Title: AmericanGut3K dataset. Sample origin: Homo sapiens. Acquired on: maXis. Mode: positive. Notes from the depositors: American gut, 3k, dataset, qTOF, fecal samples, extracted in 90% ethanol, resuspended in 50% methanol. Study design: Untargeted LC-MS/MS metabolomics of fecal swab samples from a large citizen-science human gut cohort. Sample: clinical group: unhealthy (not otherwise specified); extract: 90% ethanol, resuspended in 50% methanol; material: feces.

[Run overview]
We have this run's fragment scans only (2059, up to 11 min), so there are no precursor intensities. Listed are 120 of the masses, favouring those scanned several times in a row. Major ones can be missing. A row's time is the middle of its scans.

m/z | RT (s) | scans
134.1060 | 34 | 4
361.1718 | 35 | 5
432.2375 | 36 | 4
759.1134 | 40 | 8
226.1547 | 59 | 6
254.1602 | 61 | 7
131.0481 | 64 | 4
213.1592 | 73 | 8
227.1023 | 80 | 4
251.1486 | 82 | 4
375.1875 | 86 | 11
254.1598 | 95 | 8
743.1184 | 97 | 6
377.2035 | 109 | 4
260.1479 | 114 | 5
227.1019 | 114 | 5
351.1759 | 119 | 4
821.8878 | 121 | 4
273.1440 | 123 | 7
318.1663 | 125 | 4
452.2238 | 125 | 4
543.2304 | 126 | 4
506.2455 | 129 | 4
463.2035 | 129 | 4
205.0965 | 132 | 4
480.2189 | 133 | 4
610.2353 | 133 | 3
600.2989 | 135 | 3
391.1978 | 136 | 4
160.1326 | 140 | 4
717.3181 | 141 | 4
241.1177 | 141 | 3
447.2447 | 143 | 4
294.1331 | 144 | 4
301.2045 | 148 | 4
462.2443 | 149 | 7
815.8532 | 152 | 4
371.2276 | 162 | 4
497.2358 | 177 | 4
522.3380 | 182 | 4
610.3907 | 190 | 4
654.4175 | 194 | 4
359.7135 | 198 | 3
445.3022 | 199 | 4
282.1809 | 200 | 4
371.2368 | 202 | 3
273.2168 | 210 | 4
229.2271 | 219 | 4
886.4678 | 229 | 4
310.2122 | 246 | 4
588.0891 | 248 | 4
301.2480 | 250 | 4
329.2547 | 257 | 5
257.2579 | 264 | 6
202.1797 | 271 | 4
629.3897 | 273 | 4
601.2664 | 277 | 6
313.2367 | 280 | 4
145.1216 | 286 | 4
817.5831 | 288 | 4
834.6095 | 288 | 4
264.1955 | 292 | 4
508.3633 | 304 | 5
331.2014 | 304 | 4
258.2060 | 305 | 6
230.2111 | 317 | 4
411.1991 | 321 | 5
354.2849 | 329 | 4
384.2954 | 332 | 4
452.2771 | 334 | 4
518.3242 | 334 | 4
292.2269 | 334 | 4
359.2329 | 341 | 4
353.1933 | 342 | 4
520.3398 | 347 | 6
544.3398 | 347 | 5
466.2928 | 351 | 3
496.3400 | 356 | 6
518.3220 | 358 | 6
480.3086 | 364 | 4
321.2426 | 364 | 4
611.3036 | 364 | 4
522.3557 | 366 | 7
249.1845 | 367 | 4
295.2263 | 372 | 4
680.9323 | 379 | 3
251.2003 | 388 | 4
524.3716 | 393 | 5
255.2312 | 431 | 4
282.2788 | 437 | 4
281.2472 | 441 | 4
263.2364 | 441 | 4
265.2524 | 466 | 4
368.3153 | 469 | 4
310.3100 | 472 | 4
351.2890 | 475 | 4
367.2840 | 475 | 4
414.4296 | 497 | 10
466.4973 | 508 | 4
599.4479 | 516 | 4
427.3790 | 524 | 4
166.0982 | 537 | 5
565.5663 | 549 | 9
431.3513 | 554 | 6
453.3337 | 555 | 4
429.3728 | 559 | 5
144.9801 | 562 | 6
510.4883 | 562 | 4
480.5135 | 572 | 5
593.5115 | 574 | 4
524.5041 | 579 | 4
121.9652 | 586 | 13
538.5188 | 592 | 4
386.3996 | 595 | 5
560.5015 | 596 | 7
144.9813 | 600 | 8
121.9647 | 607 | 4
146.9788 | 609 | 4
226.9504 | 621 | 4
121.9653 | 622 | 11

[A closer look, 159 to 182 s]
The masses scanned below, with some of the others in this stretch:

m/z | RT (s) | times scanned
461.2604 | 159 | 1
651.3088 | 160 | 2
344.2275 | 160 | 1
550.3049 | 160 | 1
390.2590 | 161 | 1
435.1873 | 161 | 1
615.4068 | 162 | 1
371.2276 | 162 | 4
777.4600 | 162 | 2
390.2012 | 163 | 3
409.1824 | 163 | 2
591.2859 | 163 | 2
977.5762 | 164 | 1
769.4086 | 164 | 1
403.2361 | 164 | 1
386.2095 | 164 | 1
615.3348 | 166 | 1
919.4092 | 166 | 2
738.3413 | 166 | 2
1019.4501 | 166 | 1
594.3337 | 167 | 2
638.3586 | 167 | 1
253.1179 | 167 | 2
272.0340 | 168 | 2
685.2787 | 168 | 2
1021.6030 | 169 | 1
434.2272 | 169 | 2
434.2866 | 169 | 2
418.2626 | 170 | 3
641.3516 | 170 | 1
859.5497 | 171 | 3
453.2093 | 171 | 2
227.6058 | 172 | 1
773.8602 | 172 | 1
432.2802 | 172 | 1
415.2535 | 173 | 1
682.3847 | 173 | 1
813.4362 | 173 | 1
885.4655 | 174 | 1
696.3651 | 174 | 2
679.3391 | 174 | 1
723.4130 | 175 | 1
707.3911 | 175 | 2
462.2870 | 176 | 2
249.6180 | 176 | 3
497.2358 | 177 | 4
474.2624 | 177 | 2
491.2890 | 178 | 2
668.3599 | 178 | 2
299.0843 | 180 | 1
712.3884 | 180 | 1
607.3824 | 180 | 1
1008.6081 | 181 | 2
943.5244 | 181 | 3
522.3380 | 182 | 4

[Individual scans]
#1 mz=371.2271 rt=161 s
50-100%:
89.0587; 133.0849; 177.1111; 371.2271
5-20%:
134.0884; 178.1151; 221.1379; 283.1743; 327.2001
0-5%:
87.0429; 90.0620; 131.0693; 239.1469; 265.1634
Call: The ion is C16H35O9+. Class: Organooxygen compounds.
Fragment ions:
- 89.0587 C4H9O2+
- 133.0849 C6H13O3+
- 177.1111 C8H17O4+ loss of C8H18O5
- 221.1379 C10H21O5+ loss of C6H14O4
- 283.1743 C12H27O7+ loss of C4H8O2
- 327.2001 C14H31O8+ loss of C2H4O
- 371.2271 precursor

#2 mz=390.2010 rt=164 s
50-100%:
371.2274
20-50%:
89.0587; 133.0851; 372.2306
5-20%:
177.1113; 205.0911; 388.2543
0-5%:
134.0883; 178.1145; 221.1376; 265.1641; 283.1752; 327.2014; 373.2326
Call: Fragments with one fitting formula: 133.0851 C6H13O3+, 89.0587 C4H9O2+. Possible markers: 133.0851 (polyethylene glycol unit), 89.0587 (polyethylene glycol unit). No formula scored well. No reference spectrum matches.

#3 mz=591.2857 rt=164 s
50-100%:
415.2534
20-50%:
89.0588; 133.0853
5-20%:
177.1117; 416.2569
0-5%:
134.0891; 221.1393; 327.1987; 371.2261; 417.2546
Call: Neutral losses: C6H8O6 to 415.2534. Fragments with one fitting formula: 133.0853 C6H13O3+, 89.0588 C4H9O2+. Possible markers: 133.0853 (polyethylene glycol unit), 89.0588 (polyethylene glycol unit). Tentative formulas, best first: C25H43N4O12+, score 0.08. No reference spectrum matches.

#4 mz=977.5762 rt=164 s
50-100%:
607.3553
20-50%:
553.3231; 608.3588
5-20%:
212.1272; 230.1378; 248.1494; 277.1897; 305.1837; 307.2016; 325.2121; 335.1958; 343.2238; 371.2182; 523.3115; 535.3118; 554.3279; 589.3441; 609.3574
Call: Best ion formula, uncertain: C42H89O24+. This ion alone may not settle the call.

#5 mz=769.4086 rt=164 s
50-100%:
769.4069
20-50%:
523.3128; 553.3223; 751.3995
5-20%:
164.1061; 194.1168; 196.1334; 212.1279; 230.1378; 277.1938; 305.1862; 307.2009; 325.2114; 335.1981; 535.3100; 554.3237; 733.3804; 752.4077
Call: Fragments with one fitting formula: 164.1061 C10H14NO+. No formula scored well. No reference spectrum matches.

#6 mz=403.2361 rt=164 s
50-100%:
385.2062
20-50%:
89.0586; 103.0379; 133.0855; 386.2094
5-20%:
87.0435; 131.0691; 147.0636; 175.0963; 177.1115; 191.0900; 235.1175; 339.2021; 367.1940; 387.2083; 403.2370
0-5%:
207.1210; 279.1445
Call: Likely magnesium adduct ion: MgC14H36N4O6Na+.

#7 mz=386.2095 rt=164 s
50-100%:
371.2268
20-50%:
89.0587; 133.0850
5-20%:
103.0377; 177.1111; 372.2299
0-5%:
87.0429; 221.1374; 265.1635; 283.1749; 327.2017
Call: Fragments with one fitting formula: 133.0850 C6H13O3+, 103.0377 C4H7O3+, 89.0587 C4H9O2+. Possible markers: 133.0850 (polyethylene glycol unit), 89.0587 (polyethylene glycol unit). No formula scored well. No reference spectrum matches.

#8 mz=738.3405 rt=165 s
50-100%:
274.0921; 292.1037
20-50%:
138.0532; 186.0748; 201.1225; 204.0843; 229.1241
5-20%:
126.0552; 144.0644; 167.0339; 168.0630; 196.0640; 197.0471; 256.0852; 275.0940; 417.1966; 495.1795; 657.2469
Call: Level 4: C40H44FN7O6 | [M+H]+.
Fragment ions:
- 144.0644 C6H10NO3+
- 186.0748 C8H12NO4+
- 196.0640 C9H9FN2O2+•
- 197.0471 C9H8FNO3+•
- 201.1225 C9H17N2O3+
- 256.0852 C17H10N3+
- 292.1037 C9H15FN5O5+
- 417.1966 C26H26FN2O2+

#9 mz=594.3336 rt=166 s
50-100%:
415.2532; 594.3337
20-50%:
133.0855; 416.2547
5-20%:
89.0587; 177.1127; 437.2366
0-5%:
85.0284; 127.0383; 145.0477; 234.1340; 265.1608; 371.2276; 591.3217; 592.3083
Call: Fragments with one fitting formula: 133.0855 C6H13O3+, 89.0587 C4H9O2+. Possible markers: 133.0855 (polyethylene glycol unit), 89.0587 (polyethylene glycol unit). No formula scored well. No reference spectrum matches.

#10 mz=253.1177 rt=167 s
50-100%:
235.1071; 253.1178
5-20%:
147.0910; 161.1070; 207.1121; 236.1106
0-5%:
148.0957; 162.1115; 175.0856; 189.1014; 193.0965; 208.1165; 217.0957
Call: Ion C12H17N2O4+, likely [M+H]+ of C12H16N2O4; structure open. Class: Diazines.
Structure candidates for C12H16N2O4 [M+H]+, most likely first:
- 3-ethyl-2,5-pyrazinedipropanoic acid, CCc1nc(CCC(=O)O)cnc1CCC(=O)O (0.43)
- Cc1nc(CCC(=O)O)c(C)nc1CCC(=O)O (0.11)
- O=C(O)CCCc1cnc(CCCC(=O)O)cn1 (in silico) (0.03)
- not listed (0.43)
Fragment ions:
- 147.0910 C9H11N2+ loss of C3H6O4
- 161.1070 C10H13N2+ loss of C2H4O4
- 175.0856 C10H11N2O+ loss of C2H6O3
- 189.1014 C11H13N2O+ loss of CH2O2 + H2O
- 193.0965 C10H13N2O2+ loss of C2H4O2
- 207.1121 C11H15N2O2+ loss of CH2O2
- 217.0957 C12H13N2O2+ loss of 2 H2O
- 235.1071 C12H15N2O3+ loss of H2O
- 253.1178 precursor

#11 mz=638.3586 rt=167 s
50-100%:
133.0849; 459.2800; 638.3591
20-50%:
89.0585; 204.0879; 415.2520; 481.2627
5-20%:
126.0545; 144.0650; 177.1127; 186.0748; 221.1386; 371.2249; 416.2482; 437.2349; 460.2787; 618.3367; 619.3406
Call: The ion is C26H56NO16+. Class: Organooxygen compounds.
Fragment ions:
- 89.0585 C4H9O2+
- 133.0849 C6H13O3+
- 186.0748 C8H12NO4+
- 371.2249 C16H35O9+
- 415.2520 C18H39O10+
- 416.2482 C17H38NO10+
- 459.2800 C23H41NO8+•
- 638.3591 precursor

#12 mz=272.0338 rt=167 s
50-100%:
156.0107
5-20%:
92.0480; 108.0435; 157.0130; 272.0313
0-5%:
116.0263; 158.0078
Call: Tentative formulas, best first: C9H10N3O5S+, score 0.17. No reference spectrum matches.

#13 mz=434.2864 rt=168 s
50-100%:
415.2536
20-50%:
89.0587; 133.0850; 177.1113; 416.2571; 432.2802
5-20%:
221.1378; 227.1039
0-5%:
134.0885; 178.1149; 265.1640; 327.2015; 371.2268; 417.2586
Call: Best ion formula, uncertain: C18H42NO10+. The selected precursor is its M+2 isotope peak.

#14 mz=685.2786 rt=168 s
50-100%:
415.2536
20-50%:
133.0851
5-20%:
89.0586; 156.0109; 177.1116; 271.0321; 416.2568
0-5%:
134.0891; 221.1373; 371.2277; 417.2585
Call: Fragments with one fitting formula: 133.0851 C6H13O3+, 89.0586 C4H9O2+. Possible markers: 133.0851 (polyethylene glycol unit). No formula scored well. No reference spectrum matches.

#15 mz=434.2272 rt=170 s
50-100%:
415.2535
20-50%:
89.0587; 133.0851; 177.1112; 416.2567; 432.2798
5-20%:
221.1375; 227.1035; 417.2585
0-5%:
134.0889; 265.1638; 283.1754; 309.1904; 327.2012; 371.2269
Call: Fragments with one fitting formula: 133.0851 C6H13O3+, 89.0587 C4H9O2+. Possible markers: 133.0851 (polyethylene glycol unit), 89.0587 (polyethylene glycol unit). No formula scored well. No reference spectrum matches.

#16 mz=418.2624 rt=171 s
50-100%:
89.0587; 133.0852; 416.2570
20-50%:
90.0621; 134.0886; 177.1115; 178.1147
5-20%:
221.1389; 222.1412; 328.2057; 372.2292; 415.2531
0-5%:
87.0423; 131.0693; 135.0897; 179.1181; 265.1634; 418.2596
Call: Fragments with one fitting formula: 133.0852 C6H13O3+, 89.0587 C4H9O2+. Possible markers: 133.0852 (polyethylene glycol unit), 89.0587 (polyethylene glycol unit). No formula scored well. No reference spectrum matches.

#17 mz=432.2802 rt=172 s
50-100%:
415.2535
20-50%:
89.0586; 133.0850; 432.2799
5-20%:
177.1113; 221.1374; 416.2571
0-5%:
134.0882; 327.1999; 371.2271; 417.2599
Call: The ion is C18H42NO10+.

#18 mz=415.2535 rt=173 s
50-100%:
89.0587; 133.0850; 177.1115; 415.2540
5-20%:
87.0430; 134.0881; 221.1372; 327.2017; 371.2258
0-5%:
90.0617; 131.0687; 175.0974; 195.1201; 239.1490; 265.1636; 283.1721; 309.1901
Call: Level 2: Nonaethylene glycol | C18H38O10 | [M+H]+ | C(COCCOCCOCCO)OCCOCCOCCOCCOCCO. Compound class: Organic oxygen compounds > Organooxygen compounds.
Fragment ions:
- 87.0430 C4H7O2+
- 89.0587 C4H9O2+ (*CCOCCO)
- 131.0687 C6H11O3+
- 133.0850 C6H13O3+ (*CCOCCOCCO)
- 177.1115 C8H17O4+ (*CCOCCOCCOCCO)
- 221.1372 C10H21O5+ (*CCOCCOCCOCCOCCO)
- 265.1636 C12H25O6+ (*CCOCCOCCOCCOCCOCCO)
- 283.1721 C12H27O7+ (*OCCOCCOCCOCCOCCOCCO)
- 309.1901 C14H29O7+ (*CCOCCOCCOCCOCCOCCOCCO)
- 371.2258 C16H35O9+ loss of C2H4O
- 415.2540 precursor

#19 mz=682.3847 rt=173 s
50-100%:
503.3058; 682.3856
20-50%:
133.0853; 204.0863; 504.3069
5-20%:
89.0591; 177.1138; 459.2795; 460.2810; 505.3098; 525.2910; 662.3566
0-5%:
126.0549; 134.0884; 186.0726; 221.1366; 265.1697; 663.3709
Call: The ion is C28H60NO17+. Class: Organooxygen compounds.
Fragment ions:
- 89.0591 C4H9O2+
- 133.0853 C6H13O3+
- 177.1138 C11H15NO+•
- 204.0863 C8H14NO5+
- 503.3058 C25H45NO9+•
- 682.3856 precursor

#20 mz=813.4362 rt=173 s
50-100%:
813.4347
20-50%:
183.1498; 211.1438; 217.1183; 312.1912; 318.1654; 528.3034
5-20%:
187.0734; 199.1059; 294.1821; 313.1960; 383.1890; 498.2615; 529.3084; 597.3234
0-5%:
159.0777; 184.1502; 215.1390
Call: Ion C36H61N8O13+, likely [M+H]+ of C36H60N8O13; structure open.
Fragment ions:
- 159.0777 C9H9N3+•
- 187.0734 C12H11O2+
- 199.1059 C9H15N2O3+
- 211.1438 C11H19N2O2+
- 217.1183 C10H13N6+
- 498.2615 C20H40N3O11+
- 528.3034 C29H42N3O6+
- 813.4347 precursor

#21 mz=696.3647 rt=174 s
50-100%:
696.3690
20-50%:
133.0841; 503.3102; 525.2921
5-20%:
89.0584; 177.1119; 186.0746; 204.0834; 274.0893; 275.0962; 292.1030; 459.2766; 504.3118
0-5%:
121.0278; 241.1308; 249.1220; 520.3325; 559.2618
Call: No formula scored well. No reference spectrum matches.

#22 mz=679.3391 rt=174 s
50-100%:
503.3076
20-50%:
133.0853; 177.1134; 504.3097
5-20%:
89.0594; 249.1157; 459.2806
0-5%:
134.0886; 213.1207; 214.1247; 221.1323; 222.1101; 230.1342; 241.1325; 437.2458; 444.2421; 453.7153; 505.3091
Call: Fragments with one fitting formula: 133.0853 C6H13O3+, 89.0594 C4H9O2+. Possible markers: 133.0853 (polyethylene glycol unit), 89.0594 (polyethylene glycol unit). No formula scored well. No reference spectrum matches.

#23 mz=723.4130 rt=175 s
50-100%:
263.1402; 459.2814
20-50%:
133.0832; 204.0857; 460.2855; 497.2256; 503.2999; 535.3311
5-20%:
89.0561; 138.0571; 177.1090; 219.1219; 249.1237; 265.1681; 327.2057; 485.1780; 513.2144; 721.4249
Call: Best ion formula, uncertain: C30H63N2O17+. This ion alone may not settle the call.

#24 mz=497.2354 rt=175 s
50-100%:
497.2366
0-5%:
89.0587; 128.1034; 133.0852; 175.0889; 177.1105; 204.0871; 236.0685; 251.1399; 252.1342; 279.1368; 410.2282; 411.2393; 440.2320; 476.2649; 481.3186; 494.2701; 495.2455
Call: Fragments with one fitting formula: 133.0852 C6H13O3+, 89.0587 C4H9O2+. Possible markers: 133.0852 (polyethylene glycol unit), 89.0587 (polyethylene glycol unit). No formula scored well. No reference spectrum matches.

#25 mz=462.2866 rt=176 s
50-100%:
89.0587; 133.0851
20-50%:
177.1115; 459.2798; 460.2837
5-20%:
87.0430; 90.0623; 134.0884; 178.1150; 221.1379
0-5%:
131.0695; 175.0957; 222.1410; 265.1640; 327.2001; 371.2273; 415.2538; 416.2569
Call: Fragments with one fitting formula: 133.0851 C6H13O3+, 89.0587 C4H9O2+, 87.0430 C4H7O2+. Possible markers: 133.0851 (polyethylene glycol unit), 89.0587 (polyethylene glycol unit). No formula scored well. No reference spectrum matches.

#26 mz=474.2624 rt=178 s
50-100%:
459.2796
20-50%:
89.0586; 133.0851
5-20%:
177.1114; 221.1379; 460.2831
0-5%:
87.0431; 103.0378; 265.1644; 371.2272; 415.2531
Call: Fragments with one fitting formula: 133.0851 C6H13O3+, 89.0586 C4H9O2+. Possible markers: 133.0851 (polyethylene glycol unit), 89.0586 (polyethylene glycol unit). No formula scored well. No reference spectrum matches.

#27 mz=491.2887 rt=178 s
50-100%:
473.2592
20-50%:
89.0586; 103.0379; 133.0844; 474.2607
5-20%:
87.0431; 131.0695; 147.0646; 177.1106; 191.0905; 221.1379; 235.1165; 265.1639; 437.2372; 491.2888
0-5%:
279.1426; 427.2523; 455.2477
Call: Fragments with one fitting formula: 131.0695 C6H11O3+, 103.0379 C4H7O3+, 89.0586 C4H9O2+, 87.0431 C4H7O2+. Possible markers: 89.0586 (polyethylene glycol unit). No formula scored well. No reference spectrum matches.

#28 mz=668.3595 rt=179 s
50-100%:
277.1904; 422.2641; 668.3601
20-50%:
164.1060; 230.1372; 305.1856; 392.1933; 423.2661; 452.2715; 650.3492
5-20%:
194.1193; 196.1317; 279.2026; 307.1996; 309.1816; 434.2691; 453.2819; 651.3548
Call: Formula only (level 4): C39H46FN5O4, [M+H]+.
Fragment ions:
- 164.1060 C10H14NO+
- 194.1193 C11H15FN2+•
- 196.1317 C11H18NO2+
- 230.1372 C11H20NO4+
- 279.2026 C14H25N5O+•
- 392.1933 C23H26N3O3+
- 422.2641 C25H34N4O2+•
- 452.2715 C32H35FN+
- 453.2819 C26H37N4O3+
- 650.3492 C39H45FN5O3+ loss of H2O
- 651.3548 C39H46FN5O3+•
- 668.3601 precursor

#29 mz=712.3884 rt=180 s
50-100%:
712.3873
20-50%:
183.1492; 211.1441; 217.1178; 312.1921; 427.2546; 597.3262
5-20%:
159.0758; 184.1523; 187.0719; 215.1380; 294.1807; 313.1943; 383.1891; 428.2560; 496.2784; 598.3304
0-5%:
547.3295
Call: Best ion formula, uncertain: C32H54N7O11+.
Fragment ions:
- 159.0758 C6H11N2O3+
- 187.0719 C8H7N6+
- 215.1380 C10H19N2O3+
- 312.1921 C16H22N7+
- 547.3295 C25H47N4O9+ loss of C7H7N3O2
- 712.3873 precursor

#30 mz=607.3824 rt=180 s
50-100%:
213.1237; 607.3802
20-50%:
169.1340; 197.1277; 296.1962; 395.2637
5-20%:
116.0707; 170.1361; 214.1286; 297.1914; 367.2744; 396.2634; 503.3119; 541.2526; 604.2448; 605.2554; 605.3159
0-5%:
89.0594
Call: The ion is C30H51N6O7+.

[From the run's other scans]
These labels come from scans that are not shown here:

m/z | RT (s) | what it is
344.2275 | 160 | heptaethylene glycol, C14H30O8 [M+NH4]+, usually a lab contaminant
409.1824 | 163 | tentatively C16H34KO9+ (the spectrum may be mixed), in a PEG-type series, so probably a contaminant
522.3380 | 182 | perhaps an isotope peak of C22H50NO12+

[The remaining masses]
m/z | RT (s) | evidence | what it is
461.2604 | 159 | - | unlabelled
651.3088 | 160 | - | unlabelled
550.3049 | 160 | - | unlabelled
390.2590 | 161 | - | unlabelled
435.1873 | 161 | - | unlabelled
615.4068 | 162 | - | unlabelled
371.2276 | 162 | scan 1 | C16H35O9+
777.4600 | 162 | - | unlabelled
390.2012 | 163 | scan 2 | unlabelled
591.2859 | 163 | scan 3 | unlabelled
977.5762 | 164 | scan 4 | tentatively C42H89O24+
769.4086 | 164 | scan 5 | unlabelled
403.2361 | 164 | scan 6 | probably a magnesium adduct ion
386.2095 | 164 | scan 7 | unlabelled
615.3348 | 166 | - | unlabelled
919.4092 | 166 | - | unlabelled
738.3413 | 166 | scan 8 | probably C40H44FN7O6 [M+H]+
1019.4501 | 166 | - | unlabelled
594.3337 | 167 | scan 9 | unlabelled
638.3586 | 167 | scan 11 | C26H56NO16+
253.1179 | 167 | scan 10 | probably C12H16N2O4 [M+H]+
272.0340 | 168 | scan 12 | unlabelled
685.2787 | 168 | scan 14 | unlabelled
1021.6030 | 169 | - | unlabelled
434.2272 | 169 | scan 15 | unlabelled
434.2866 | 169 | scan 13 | perhaps an isotope peak of C18H42NO10+
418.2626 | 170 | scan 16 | unlabelled
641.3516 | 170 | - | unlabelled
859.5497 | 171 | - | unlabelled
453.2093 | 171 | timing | probably [M+K]+ of the molecule that gives 415.2535 (putatively Nonaethylene glycol), usually a lab contaminant
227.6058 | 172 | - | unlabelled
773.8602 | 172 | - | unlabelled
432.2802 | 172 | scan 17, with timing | probably [M+NH4]+ of the molecule that gives 415.2535 (putatively Nonaethylene glycol), usually a lab contaminant
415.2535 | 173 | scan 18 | putatively Nonaethylene glycol, C18H38O10 [M+H]+, usually a lab contaminant
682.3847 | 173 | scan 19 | C28H60NO17+
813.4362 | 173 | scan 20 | probably C36H60N8O13 [M+H]+
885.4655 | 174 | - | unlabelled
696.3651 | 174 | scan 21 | unlabelled
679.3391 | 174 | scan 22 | unlabelled
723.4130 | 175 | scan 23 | tentatively C30H63N2O17+
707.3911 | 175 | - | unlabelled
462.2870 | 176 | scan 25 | unlabelled
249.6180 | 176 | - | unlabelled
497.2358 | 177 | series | probably an ethoxylated polymer, one of a series 44.026 Da apart in neutral mass
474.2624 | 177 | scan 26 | unlabelled
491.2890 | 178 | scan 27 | unlabelled
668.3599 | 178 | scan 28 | probably C39H46FN5O4 [M+H]+
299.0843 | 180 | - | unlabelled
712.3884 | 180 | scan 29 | tentatively C32H54N7O11+
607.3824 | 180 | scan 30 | probably C30H51N6O7+
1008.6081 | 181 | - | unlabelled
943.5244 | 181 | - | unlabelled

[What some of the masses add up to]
- At 173 s, 3 masses probably come from one molecule, putatively Nonaethylene glycol (C18H38O10), usually a lab contaminant: 415.2535 [M+H]+, 432.2802 [M+NH4]+ and 453.2093 [M+K]+.